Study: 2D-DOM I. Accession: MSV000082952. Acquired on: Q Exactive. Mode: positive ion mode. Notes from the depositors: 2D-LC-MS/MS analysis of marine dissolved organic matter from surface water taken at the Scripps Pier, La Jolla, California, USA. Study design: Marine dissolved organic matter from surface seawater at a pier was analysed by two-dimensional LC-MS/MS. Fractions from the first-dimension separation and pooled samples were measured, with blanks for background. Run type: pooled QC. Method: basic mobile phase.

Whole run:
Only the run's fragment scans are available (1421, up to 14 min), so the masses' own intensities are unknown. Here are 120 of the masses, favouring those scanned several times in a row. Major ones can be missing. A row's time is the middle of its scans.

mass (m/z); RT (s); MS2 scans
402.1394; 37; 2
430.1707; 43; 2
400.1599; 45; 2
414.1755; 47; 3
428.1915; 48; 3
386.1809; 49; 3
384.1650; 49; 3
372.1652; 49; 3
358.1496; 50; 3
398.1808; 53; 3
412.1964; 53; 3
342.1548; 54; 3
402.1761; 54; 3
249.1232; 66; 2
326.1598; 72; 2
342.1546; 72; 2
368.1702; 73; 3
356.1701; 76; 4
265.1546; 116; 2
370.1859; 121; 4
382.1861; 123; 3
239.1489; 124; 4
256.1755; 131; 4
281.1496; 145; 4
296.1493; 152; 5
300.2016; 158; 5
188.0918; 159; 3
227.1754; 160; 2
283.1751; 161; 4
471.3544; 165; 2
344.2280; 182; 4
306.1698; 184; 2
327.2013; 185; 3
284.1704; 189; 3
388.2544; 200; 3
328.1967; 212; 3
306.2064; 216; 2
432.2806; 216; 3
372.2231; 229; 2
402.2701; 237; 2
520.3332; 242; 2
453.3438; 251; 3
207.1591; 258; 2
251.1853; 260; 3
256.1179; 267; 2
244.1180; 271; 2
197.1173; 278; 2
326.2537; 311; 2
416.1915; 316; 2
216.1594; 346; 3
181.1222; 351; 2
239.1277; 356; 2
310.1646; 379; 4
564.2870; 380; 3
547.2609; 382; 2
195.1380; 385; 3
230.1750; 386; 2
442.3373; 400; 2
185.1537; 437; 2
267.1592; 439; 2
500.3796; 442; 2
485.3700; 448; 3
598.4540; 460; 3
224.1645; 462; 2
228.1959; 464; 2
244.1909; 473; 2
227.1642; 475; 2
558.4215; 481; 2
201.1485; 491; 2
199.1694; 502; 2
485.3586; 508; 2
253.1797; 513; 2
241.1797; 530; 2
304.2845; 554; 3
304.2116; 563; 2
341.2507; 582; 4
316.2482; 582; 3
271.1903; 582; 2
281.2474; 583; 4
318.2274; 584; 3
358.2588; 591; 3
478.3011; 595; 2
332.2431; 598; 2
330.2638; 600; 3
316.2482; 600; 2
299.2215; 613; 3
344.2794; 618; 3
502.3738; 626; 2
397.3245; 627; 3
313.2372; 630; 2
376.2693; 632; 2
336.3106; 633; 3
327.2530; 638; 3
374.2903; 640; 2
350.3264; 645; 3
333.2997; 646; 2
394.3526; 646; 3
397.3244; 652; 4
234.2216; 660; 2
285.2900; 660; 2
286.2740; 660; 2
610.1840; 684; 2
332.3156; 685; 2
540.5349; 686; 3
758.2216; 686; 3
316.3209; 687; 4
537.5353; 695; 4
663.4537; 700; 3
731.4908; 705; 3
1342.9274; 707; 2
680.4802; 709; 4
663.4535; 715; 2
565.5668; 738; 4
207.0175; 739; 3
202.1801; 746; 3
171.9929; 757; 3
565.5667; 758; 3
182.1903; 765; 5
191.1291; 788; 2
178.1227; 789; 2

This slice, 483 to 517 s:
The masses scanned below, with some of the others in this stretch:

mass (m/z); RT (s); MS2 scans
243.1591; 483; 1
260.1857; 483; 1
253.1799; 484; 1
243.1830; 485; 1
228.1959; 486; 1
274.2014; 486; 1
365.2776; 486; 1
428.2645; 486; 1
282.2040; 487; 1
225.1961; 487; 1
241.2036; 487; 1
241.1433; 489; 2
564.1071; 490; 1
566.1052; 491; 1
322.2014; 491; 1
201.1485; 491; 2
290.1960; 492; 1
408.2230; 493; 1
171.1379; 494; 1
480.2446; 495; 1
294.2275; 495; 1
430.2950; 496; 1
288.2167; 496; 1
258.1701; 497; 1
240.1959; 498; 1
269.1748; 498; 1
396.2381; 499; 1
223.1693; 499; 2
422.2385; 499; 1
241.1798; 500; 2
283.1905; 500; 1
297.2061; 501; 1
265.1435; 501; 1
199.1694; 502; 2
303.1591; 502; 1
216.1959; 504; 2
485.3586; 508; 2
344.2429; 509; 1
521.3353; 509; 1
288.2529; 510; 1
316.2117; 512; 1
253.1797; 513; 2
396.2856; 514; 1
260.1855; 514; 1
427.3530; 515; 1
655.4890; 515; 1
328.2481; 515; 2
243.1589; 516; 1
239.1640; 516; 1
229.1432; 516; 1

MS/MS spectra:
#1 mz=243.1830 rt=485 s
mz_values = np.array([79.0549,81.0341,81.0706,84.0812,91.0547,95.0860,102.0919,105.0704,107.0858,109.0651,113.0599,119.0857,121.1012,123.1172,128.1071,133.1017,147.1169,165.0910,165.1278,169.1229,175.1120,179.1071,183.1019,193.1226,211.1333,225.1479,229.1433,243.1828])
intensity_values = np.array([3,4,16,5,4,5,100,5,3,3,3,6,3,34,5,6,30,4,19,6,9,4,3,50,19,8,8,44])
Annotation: Low-mass fragments fit 169.1229 C10H17O2+, 147.1169 C11H15+, 133.1017 C10H13+, 123.1172 C9H15+, 119.0857 C9H11+, 105.0704 C8H9+, 102.0919 C5H12NO+, 84.0812 C5H10N+, 81.0706 C6H9+. No formula scored well. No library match.

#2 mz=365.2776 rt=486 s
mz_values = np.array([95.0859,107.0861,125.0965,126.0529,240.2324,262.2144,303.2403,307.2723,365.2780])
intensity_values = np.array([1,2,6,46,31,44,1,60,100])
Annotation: Lauramidopropyl betaine, CCCCCCCCCCCC(=O)NCCC[N+](C)(C)CC(=O)[O-] or a close isomer (C19H38N2O3, [M+Na]+). Estimated probability 0.94.
Fragment ions: 125.0965: C8H13O+ | 126.0529: C4H9NNaO2+ | 240.2324: C15H30NO+ | 262.2144: C15H29NNaO+ | 307.2723: C17H36N2NaO+ (loss of C2H2O2) | 365.2780: C19H38N2NaO3+ (precursor)

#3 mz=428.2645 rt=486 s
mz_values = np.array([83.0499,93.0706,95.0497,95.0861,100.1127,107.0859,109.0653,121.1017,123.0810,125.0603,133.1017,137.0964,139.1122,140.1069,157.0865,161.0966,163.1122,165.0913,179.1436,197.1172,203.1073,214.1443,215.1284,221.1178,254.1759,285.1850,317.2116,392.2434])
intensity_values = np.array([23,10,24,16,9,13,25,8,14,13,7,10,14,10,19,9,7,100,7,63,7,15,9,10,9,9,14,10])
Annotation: Ion C22H38NO7+, likely [M+H]+ of C22H37NO7; structure open. Estimated probability 0.89.
Fragment ions: 83.0499: C5H7O+ | 93.0706: C7H9+ | 95.0497: C6H7O+ | 95.0861: C7H11+ | 100.1127: C6H14N+ | 107.0859: C8H11+ | 109.0653: C7H9O+ | 121.1017: C9H13+ | 123.0810: C8H11O+ | 125.0603: C7H9O2+ | 133.1017: C10H13+ | 137.0964: C9H13O+ | 139.1122: C9H15O+ | 140.1069: C8H14NO+ | 157.0865: C8H13O3+ | 161.0966: C11H13O+ | 163.1122: C11H15O+ | 165.0913: C10H13O2+ | 179.1436: C12H19O+ | 197.1172: C11H17O3+ | 203.1073: C13H15O2+ | 214.1443: C11H20NO3+ | 215.1284: C11H19O4+ | 221.1178: C13H17O3+ | 254.1759: C14H24NO3+ | 285.1850: C19H25O2+ | 317.2116: C20H29O3+ | 392.2434: C22H34NO5+ (loss of 2 H2O)

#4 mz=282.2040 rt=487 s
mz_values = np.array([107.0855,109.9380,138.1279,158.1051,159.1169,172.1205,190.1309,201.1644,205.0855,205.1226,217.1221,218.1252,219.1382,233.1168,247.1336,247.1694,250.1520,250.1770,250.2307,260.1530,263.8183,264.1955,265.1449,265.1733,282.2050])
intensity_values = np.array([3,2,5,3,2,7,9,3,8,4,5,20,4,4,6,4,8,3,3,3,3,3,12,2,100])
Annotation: No formula scored well. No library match.

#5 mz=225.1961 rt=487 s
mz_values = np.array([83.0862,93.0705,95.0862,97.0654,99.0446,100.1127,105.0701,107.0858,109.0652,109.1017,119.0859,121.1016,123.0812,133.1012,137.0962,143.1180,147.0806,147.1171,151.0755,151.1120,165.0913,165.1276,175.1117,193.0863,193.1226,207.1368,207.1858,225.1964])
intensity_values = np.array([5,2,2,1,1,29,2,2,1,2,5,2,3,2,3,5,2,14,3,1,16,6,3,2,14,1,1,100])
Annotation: [M+H]+ of C13H24N2O; best candidate, uncertain: Dicyclohexylurea, O=C(NC1CCCCC1)NC1CCCCC1. Estimated probability 0.69.
Possible structures for C13H24N2O [M+H]+ (probability): 0.69 Dicyclohexylurea, O=C(NC1CCCCC1)NC1CCCCC1 | 0.31 something else
Fragment ions: 83.0862: C6H11+ | 93.0705: C7H9+ | 95.0862: C7H11+ | 97.0654: C6H9O+ | 100.1127: C6H14N+ | 105.0701: C8H9+ | 107.0858: C8H11+ | 109.0652: C7H9O+ | 109.1017: C8H13+ | 119.0859: C9H11+ | 121.1016: C9H13+ | 123.0812: C8H11O+ | 133.1012: C10H13+ | 137.0962: C9H13O+ (loss of C4H12N2) | 143.1180: C7H15N2O+ (loss of C6H10) | 147.1171: C11H15+ | 151.1120: C10H15O+ (loss of C3H10N2) | 165.1276: C11H17O+ (loss of C2H8N2) | 207.1858: C13H23N2+ (loss of H2O) | 225.1964: C13H25N2O+ (precursor)

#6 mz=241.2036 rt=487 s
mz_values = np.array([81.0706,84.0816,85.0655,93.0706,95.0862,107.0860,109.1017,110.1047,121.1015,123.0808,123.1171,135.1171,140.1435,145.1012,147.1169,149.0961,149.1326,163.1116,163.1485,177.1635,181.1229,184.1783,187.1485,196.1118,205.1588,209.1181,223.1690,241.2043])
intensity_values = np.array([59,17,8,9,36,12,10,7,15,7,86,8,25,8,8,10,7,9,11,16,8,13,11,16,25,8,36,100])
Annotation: Low-mass fragments fit 140.1435 C9H18N+, 84.0816 C5H10N+. No formula scored well. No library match.

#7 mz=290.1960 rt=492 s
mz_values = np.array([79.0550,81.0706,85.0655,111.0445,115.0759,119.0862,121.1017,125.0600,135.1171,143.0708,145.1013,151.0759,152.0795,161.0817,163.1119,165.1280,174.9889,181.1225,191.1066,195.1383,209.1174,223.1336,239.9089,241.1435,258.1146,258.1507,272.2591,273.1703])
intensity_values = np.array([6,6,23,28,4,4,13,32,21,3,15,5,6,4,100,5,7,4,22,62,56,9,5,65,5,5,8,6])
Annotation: Composition C14H28NO5+; not identified further. Estimated probability 1.00.
Fragment ions: 79.0550: C6H7+ | 81.0706: C6H9+ | 85.0655: C5H9O+ | 111.0445: C6H7O2+ | 121.1017: C9H13+ | 125.0600: C7H9O2+ | 135.1171: C10H15+ | 145.1013: C11H13+ | 151.0759: C9H11O2+ | 163.1119: C11H15O+ | 165.1280: C11H17O+ | 191.1066: C12H15O2+ | 195.1383: C12H19O2+ | 209.1174: C12H17O3+ | 223.1336: C13H19O3+ | 241.1435: C13H21O4+ | 273.1703: C14H25O5+ (loss of NH3)

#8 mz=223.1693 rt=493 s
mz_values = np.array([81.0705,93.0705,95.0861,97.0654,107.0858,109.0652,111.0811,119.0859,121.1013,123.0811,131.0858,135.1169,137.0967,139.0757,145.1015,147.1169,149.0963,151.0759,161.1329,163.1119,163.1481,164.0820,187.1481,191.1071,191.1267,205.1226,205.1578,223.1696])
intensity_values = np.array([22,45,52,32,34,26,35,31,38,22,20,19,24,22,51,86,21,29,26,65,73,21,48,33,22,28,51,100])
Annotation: Composition C14H23O2+; not identified further. Estimated probability 1.00.
Fragment ions: 81.0705: C6H9+ | 93.0705: C7H9+ | 95.0861: C7H11+ | 97.0654: C6H9O+ | 107.0858: C8H11+ | 109.0652: C7H9O+ | 111.0811: C7H11O+ | 119.0859: C9H11+ | 121.1013: C9H13+ | 123.0811: C8H11O+ | 135.1169: C10H15+ (loss of C4H8O2) | 137.0967: C9H13O+ (loss of C5H10O) | 139.0757: C8H11O2+ (loss of C6H12) | 145.1015: C11H13+ | 147.1169: C11H15+ (loss of C3H8O2) | 149.0963: C10H13O+ (loss of C4H10O) | 151.0759: C9H11O2+ (loss of C5H12) | 161.1329: C12H17+ (loss of C2H6O2) | 163.1119: C11H15O+ (loss of C3H8O) | 163.1481: C12H19+ (loss of C2H4O2) | 187.1481: C14H19+ (loss of 2 H2O) | 223.1696: C14H23O2+ (precursor)

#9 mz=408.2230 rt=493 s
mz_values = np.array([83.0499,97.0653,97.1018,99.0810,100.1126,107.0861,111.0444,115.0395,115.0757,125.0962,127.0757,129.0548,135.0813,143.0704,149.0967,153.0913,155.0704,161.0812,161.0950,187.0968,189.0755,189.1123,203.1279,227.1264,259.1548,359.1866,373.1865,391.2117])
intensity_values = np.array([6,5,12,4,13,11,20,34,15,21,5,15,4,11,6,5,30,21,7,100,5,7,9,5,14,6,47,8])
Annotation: Ion C18H34NO9+, likely [M+NH4]+ of C18H30O9; structure open. Estimated probability 0.97.
Fragment ions: 83.0499: C5H7O+ | 97.0653: C6H9O+ | 97.1018: C7H13+ | 99.0810: C6H11O+ | 107.0861: C8H11+ | 111.0444: C6H7O2+ | 115.0395: C5H7O3+ | 115.0757: C6H11O2+ | 125.0962: C8H13O+ | 127.0757: C7H11O2+ | 129.0548: C6H9O3+ | 135.0813: C9H11O+ | 143.0704: C7H11O3+ | 149.0967: C10H13O+ | 153.0913: C9H13O2+ | 155.0704: C8H11O3+ | 161.0812: C7H13O4+ | 187.0968: C9H15O4+ | 189.0755: C8H13O5+ | 189.1123: C9H17O4+ | 203.1279: C10H19O4+ | 259.1548: C13H23O5+ | 373.1865: C18H29O8+ (loss of H2O + NH3)

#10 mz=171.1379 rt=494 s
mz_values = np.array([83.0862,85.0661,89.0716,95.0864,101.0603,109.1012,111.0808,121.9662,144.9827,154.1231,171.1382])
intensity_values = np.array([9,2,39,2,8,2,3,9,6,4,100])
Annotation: Ion C10H19O2+, likely [M+H]+ of C10H18O2; structure open.

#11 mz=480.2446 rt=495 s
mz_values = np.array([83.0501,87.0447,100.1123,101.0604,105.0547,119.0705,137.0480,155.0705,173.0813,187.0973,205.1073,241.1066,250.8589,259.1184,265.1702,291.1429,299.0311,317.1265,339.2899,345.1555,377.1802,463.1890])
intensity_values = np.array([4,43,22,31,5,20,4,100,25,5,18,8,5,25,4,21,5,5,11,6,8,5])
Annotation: Composition C21H38NO11+; not identified further. Estimated probability 1.00.
Fragment ions: 83.0501: C5H7O+ | 87.0447: C4H7O2+ | 101.0604: C5H9O2+ | 105.0547: C4H9O3+ | 119.0705: C5H11O3+ | 155.0705: C8H11O3+ | 173.0813: C8H13O4+ | 187.0973: C9H15O4+ | 205.1073: C9H17O5+ | 259.1184: C12H19O6+ | 345.1555: C16H25O8+ | 377.1802: C17H29O9+

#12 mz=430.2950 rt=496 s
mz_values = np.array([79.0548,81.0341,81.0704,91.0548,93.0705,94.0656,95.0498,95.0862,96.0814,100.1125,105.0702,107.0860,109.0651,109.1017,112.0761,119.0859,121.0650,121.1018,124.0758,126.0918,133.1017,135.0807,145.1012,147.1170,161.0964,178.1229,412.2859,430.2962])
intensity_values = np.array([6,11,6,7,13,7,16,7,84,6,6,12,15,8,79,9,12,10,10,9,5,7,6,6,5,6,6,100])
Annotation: Composition C26H40NO4+; not identified further. Estimated probability 1.00.
Fragment ions: 79.0548: C6H7+ | 81.0341: C5H5O+ | 81.0704: C6H9+ | 91.0548: C7H7+ | 93.0705: C7H9+ | 94.0656: C6H8N+ | 95.0498: C6H7O+ | 95.0862: C7H11+ | 96.0814: C6H10N+ | 100.1125: C6H14N+ | 105.0702: C8H9+ | 107.0860: C8H11+ | 109.0651: C7H9O+ | 109.1017: C8H13+ | 112.0761: C6H10NO+ | 119.0859: C9H11+ | 121.0650: C8H9O+ | 121.1018: C9H13+ | 124.0758: C7H10NO+ | 126.0918: C7H12NO+ | 133.1017: C10H13+ | 135.0807: C9H11O+ | 145.1012: C11H13+ | 147.1170: C11H15+ | 161.0964: C11H13O+ | 178.1229: C11H16NO+ | 412.2859: C26H38NO3+ (loss of H2O) | 430.2962: C26H40NO4+ (precursor)

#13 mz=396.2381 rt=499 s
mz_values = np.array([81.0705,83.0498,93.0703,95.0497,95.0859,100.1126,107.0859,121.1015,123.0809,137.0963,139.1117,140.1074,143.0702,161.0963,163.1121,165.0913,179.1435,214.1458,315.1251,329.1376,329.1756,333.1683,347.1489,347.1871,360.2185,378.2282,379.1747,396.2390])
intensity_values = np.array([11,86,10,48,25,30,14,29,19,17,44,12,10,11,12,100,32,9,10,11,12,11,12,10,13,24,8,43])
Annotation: Composition C21H34NO6+; not identified further. Estimated probability 1.00.
Fragment ions: 81.0705: C6H9+ | 83.0498: C5H7O+ | 93.0703: C7H9+ | 95.0497: C6H7O+ | 95.0859: C7H11+ | 100.1126: C6H14N+ | 107.0859: C8H11+ | 121.1015: C9H13+ | 123.0809: C8H11O+ | 137.0963: C9H13O+ | 139.1117: C9H15O+ | 140.1074: C8H14NO+ | 143.0702: C7H11O3+ | 161.0963: C11H13O+ | 163.1121: C11H15O+ | 165.0913: C10H13O2+ | 179.1435: C12H19O+ | 329.1756: C20H25O4+ | 347.1871: C20H27O5+ | 360.2185: C21H30NO4+ (loss of 2 H2O) | 378.2282: C21H32NO5+ (loss of H2O) | 396.2390: C21H34NO6+ (precursor)

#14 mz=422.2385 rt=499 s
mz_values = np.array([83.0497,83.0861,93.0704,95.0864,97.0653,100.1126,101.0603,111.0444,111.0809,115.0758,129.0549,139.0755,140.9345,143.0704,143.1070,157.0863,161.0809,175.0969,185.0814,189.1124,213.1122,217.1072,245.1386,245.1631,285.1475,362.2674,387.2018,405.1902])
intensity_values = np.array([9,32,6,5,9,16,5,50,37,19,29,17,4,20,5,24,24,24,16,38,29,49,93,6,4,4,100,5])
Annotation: Ion C19H36NO9+, likely [M+NH4]+ of C19H32O9; structure open. Estimated probability 0.99.
Fragment ions: 83.0497: C5H7O+ | 83.0861: C6H11+ | 93.0704: C7H9+ | 95.0864: C7H11+ | 97.0653: C6H9O+ | 101.0603: C5H9O2+ | 111.0444: C6H7O2+ | 111.0809: C7H11O+ | 115.0758: C6H11O2+ | 129.0549: C6H9O3+ | 139.0755: C8H11O2+ | 143.0704: C7H11O3+ | 143.1070: C8H15O2+ | 157.0863: C8H13O3+ | 161.0809: C7H13O4+ | 175.0969: C8H15O4+ | 185.0814: C9H13O4+ | 189.1124: C9H17O4+ | 213.1122: C11H17O4+ | 217.1072: C10H17O5+ | 245.1386: C12H21O5+ | 387.2018: C19H31O8+ (loss of H2O + NH3)

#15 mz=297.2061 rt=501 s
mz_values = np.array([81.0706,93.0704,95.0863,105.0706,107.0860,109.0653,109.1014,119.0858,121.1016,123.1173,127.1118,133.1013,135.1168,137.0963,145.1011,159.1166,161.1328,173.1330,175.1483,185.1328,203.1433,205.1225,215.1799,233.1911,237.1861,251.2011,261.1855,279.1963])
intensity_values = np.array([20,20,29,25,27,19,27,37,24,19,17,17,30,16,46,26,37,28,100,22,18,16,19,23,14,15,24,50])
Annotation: Composition C17H29O4+; not identified further. Estimated probability 0.97.
Fragment ions: 81.0706: C6H9+ | 93.0704: C7H9+ | 95.0863: C7H11+ | 105.0706: C8H9+ | 107.0860: C8H11+ | 109.0653: C7H9O+ | 109.1014: C8H13+ | 119.0858: C9H11+ | 121.1016: C9H13+ | 123.1173: C9H15+ | 127.1118: C8H15O+ | 133.1013: C10H13+ | 135.1168: C10H15+ | 137.0963: C9H13O+ | 145.1011: C11H13+ | 159.1166: C12H15+ | 161.1328: C12H17+ | 175.1483: C13H19+ | 185.1328: C14H17+ | 203.1433: C14H19O+ | 215.1799: C16H23+ | 233.1911: C16H25O+ (loss of CH2O2 + H2O) | 237.1861: C15H25O2+ (loss of C2H4O2) | 251.2011: C16H27O2+ (loss of CH2O2) | 261.1855: C17H25O2+ (loss of 2 H2O) | 279.1963: C17H27O3+ (loss of H2O)

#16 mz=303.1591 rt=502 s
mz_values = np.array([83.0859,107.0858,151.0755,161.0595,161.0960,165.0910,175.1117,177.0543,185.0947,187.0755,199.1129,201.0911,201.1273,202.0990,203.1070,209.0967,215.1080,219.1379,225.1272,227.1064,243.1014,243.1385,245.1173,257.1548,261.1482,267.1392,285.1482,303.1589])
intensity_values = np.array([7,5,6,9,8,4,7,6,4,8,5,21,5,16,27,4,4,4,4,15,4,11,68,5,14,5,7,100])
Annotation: Composition C18H23O4+; not identified further. Estimated probability 1.00.
Fragment ions: 83.0859: C6H11+ | 107.0858: C8H11+ | 151.0755: C9H11O2+ | 161.0595: C10H9O2+ | 161.0960: C11H13O+ | 165.0910: C10H13O2+ | 175.1117: C12H15O+ | 177.0543: C10H9O3+ | 187.0755: C12H11O2+ | 199.1129: C14H15O+ | 201.0911: C13H13O2+ | 201.1273: C14H17O+ | 202.0990: C13H14O2+• | 203.1070: C13H15O2+ | 209.0967: C15H13O+ | 215.1080: C14H15O2+ (loss of C4H8O2) | 219.1379: C14H19O2+ (loss of C4H4O2) | 225.1272: C16H17O+ (loss of C2H6O3) | 227.1064: C15H15O2+ (loss of C3H8O2) | 243.1014: C15H15O3+ (loss of C3H8O) | 243.1385: C16H19O2+ (loss of C2H4O2) | 245.1173: C15H17O3+ (loss of C3H6O) | 257.1548: C17H21O2+ (loss of CH2O2) | 267.1392: C18H19O2+ (loss of 2 H2O) | 303.1589: C18H23O4+ (precursor)

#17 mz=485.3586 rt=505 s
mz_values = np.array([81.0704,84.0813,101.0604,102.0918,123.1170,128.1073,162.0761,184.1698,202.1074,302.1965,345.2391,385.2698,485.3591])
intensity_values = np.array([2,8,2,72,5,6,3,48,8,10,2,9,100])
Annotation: Ion C26H49N2O6+, likely [M+H]+ of C26H48N2O6; structure open. Estimated probability 0.98. Class: Piperidines.
Possible structures for C26H48N2O6 [M+H]+ (probability): 0.49 CC1(C)CC(OC(=O)CCC(=O)OC2CC(C)(C)N(CCO)C(C)(C)C2)CC(C)(C)N1CCO | 0.05 CCON1C(C)(C)CC(OC(=O)CCC(=O)OC2CC(C)(C)N(OCC)C(C)(C)C2)CC1(C)C | 0.46 something else
Fragment ions: 84.0813: C5H10N+ | 102.0918: C5H12NO+ | 123.1170: C9H15+ | 128.1073: C7H14NO+ | 184.1698: C11H22NO+ | 202.1074: C9H16NO4+ | 302.1965: C15H28NO5+ | 385.2698: C20H37N2O5+ | 485.3591: C26H49N2O6+ (precursor)

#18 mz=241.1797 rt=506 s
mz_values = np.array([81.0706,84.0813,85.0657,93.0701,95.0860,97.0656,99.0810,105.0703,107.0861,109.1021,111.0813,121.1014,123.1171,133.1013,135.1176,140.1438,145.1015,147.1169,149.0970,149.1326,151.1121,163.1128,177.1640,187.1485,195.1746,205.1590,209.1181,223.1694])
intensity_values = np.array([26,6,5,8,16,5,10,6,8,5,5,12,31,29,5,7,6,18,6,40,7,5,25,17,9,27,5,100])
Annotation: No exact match. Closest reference: FA 18:2;O ([M+H]+ 297.2424), shifted by -56.0626 (-C4H8). Ion C14H25O3+, neutral C14H24O3. Most simply C4H8 fewer (shorter chain), position undetermined. Treat the relationship as a lead only.
Fragment ions: 81.0706: C6H9+ | 93.0701: C7H9+ | 95.0860: C7H11+ | 97.0656: C6H9O+ | 99.0810: C6H11O+ | 105.0703: C8H9+ | 107.0861: C8H11+ | 109.1021: C8H13+ | 111.0813: C7H11O+ | 121.1014: C9H13+ | 123.1171: C9H15+ | 135.1176: C10H15+ | 145.1015: C11H13+ | 147.1169: C11H15+ | 149.1326: C11H17+ (loss of C3H8O3) | 151.1121: C10H15O+ (loss of C4H10O2) | 163.1128: C11H15O+ | 177.1640: C13H21+ (loss of CH2O2 + H2O) | 187.1485: C14H19+ (loss of 3 H2O) | 195.1746: C13H23O+ (loss of CH2O2) | 205.1590: C14H21O+ (loss of 2 H2O) | 223.1694: C14H23O2+ (loss of H2O)

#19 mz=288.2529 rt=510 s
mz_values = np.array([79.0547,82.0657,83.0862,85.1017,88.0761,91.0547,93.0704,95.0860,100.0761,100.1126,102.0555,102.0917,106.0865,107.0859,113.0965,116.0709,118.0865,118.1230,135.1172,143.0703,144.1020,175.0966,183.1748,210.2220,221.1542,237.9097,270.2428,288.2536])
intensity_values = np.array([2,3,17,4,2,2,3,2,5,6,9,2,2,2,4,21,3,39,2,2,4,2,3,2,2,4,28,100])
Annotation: Ion C16H34NO3+, likely [M+H]+ of C16H33NO3; structure open. Estimated probability 0.73.
Fragment ions: 79.0547: C6H7+ | 82.0657: C5H8N+ | 83.0862: C6H11+ | 85.1017: C6H13+ | 88.0761: C4H10NO+ | 91.0547: C7H7+ | 93.0704: C7H9+ | 95.0860: C7H11+ | 100.0761: C5H10NO+ | 100.1126: C6H14N+ | 102.0555: C4H8NO2+ | 106.0865: C4H12NO2+ | 107.0859: C8H11+ | 113.0965: C7H13O+ | 116.0709: C5H10NO2+ | 118.0865: C5H12NO2+ | 118.1230: C6H16NO+ | 135.1172: C10H15+ | 143.0703: C7H11O3+ | 144.1020: C7H14NO2+ | 183.1748: C12H23O+ | 210.2220: C14H28N+ (loss of C2H6O3) | 270.2428: C16H32NO2+ (loss of H2O) | 288.2536: C16H34NO3+ (precursor)

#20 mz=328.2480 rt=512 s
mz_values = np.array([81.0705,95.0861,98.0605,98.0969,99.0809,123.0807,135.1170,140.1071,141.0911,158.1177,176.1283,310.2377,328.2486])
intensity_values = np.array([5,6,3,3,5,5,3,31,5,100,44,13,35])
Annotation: [M+H]+ of C18H33NO4; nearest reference CC(C)CC1NC(=O)CCCCCCCC(C)OC(=O)CC1O, or a close isomer.
Fragment ions: 123.0807: C8H11O+ | 135.1170: C10H15+ | 140.1071: C8H14NO+ | 158.1177: C8H16NO2+ | 176.1283: C8H18NO3+ | 310.2377: C18H32NO3+ (loss of H2O) | 328.2486: C18H34NO4+ (precursor)

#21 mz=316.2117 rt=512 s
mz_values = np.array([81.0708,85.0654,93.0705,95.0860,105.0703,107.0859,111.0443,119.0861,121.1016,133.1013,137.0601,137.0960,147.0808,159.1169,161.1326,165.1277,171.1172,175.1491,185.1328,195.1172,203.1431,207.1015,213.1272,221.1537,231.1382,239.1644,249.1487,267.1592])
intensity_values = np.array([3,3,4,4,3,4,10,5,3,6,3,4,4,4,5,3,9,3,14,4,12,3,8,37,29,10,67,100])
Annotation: Composition C16H30NO5+; not identified further. Estimated probability 1.00.
Fragment ions: 107.0859: C8H11+ | 111.0443: C6H7O2+ | 119.0861: C9H11+ | 133.1013: C10H13+ | 147.0808: C10H11O+ | 161.1326: C12H17+ | 171.1172: C13H15+ | 185.1328: C14H17+ | 203.1431: C14H19O+ | 213.1272: C15H17O+ | 221.1537: C14H21O2+ | 231.1382: C15H19O2+ | 239.1644: C14H23O3+ (loss of C2H7NO2) | 249.1487: C15H21O3+ | 267.1592: C15H23O4+

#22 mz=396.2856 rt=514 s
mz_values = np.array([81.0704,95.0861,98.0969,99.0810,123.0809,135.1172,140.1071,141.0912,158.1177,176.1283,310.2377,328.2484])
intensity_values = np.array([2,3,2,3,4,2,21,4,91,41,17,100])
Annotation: Composition C21H38N3O4+; not identified further. Estimated probability 0.91.
Fragment ions: 140.1071: C8H14NO+ | 141.0912: C8H13O2+ | 158.1177: C8H16NO2+ | 176.1283: C8H18NO3+ | 310.2377: C18H32NO3+ (loss of C3H6N2O) | 328.2484: C18H34NO4+ (loss of C3H4N2)

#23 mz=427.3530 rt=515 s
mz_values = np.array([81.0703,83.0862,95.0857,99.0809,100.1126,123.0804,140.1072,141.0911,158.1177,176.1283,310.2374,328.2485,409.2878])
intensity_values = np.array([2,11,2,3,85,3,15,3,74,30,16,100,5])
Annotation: Composition C24H47N2O4+; not identified further. Estimated probability 0.94.
Fragment ions: 83.0862: C6H11+ | 100.1126: C6H14N+ | 140.1072: C8H14NO+ | 158.1177: C8H16NO2+ | 176.1283: C8H18NO3+ | 310.2374: C18H32NO3+ | 328.2485: C18H34NO4+ (loss of C6H13N)

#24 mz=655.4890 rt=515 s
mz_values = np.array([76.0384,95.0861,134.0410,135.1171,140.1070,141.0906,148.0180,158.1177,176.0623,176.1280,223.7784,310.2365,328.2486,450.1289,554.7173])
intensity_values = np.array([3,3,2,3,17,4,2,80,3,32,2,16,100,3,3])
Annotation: Comes out with scan 20, and the two masses fit one molecule, C18H33NO4, as [M+H]+ there and [2M+H]+ here. That would make the ion C36H67N2O8+.
Fragment ions: 140.1070: C8H14NO+ | 158.1177: C8H16NO2+ | 176.1280: C8H18NO3+ | 328.2486: C18H34NO4+

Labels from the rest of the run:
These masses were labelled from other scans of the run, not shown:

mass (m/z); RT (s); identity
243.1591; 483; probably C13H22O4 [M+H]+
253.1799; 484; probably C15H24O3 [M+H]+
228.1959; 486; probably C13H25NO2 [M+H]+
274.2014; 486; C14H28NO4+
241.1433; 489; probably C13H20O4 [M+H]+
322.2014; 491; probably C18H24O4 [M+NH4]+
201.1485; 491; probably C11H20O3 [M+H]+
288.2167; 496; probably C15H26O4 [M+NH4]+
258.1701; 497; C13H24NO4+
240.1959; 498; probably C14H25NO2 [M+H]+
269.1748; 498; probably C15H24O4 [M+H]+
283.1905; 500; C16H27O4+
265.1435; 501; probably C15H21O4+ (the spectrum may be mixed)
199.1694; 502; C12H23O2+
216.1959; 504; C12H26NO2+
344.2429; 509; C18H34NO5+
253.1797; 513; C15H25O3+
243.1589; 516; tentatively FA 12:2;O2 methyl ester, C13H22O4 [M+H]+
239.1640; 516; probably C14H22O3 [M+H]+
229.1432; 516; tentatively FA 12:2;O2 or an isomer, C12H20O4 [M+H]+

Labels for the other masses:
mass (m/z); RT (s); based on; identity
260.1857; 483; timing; probably [M+NH4]+ of the molecule that gives 243.1591 (C13H22O4)
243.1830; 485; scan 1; unassigned
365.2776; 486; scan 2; Lauramidopropyl betaine or an isomer, C19H38N2O3 [M+Na]+, usually a lab contaminant
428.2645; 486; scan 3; probably C22H37NO7 [M+H]+
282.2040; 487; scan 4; unassigned
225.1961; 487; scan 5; tentatively Dicyclohexylurea, C13H24N2O [M+H]+, usually a lab contaminant
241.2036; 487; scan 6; unassigned
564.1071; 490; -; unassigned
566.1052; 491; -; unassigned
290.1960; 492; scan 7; C14H28NO5+
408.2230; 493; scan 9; probably C18H30O9 [M+NH4]+
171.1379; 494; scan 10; probably C10H18O2 [M+H]+
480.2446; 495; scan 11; C21H38NO11+
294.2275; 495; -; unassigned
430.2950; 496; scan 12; C26H40NO4+
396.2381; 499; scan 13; C21H34NO6+
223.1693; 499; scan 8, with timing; probably [M+H-H2O]+ of the molecule that gives 241.1798 (C14H24O3)
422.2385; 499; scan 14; probably C19H32O9 [M+NH4]+
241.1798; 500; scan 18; probably C14H24O3 [M+H]+
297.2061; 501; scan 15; C17H29O4+
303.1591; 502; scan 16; C18H23O4+
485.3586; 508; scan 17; probably C26H48N2O6 [M+H]+
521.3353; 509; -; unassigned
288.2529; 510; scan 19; probably C16H33NO3 [M+H]+
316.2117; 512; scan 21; C16H30NO5+
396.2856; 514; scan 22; C21H38N3O4+
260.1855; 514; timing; probably [M+NH4]+ of the molecule that gives 243.1589 (tentatively FA 12:2;O2 methyl ester)
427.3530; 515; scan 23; C24H47N2O4+
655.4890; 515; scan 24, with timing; probably [2M+H]+ of the molecule that gives 328.2481 (tentatively CC(C)CC1NC(=O)CCCCCCCC(C)OC(=O)CC1O or an isomer)
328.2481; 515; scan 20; tentatively CC(C)CC1NC(=O)CCCCCCCC(C)OC(=O)CC1O or an isomer, C18H33NO4 [M+H]+

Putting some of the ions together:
- At 483 s, 2 masses probably come from one molecule, C13H22O4: 243.1591 [M+H]+ and 260.1857 [M+NH4]+.
- At 500 s, 2 masses probably come from one molecule, C14H24O3: 241.1798 [M+H]+ and 223.1693 [M+H-H2O]+.
- At 515 s, 2 masses probably come from one molecule, tentatively CC(C)CC1NC(=O)CCCCCCCC(C)OC(=O)CC1O or an isomer (C18H33NO4): 328.2481 [M+H]+ and 655.4890 [2M+H]+.
- At 516 s, 2 masses probably come from one molecule, tentatively FA 12:2;O2 methyl ester (C13H22O4): 243.1589 [M+H]+ and 260.1855 [M+NH4]+.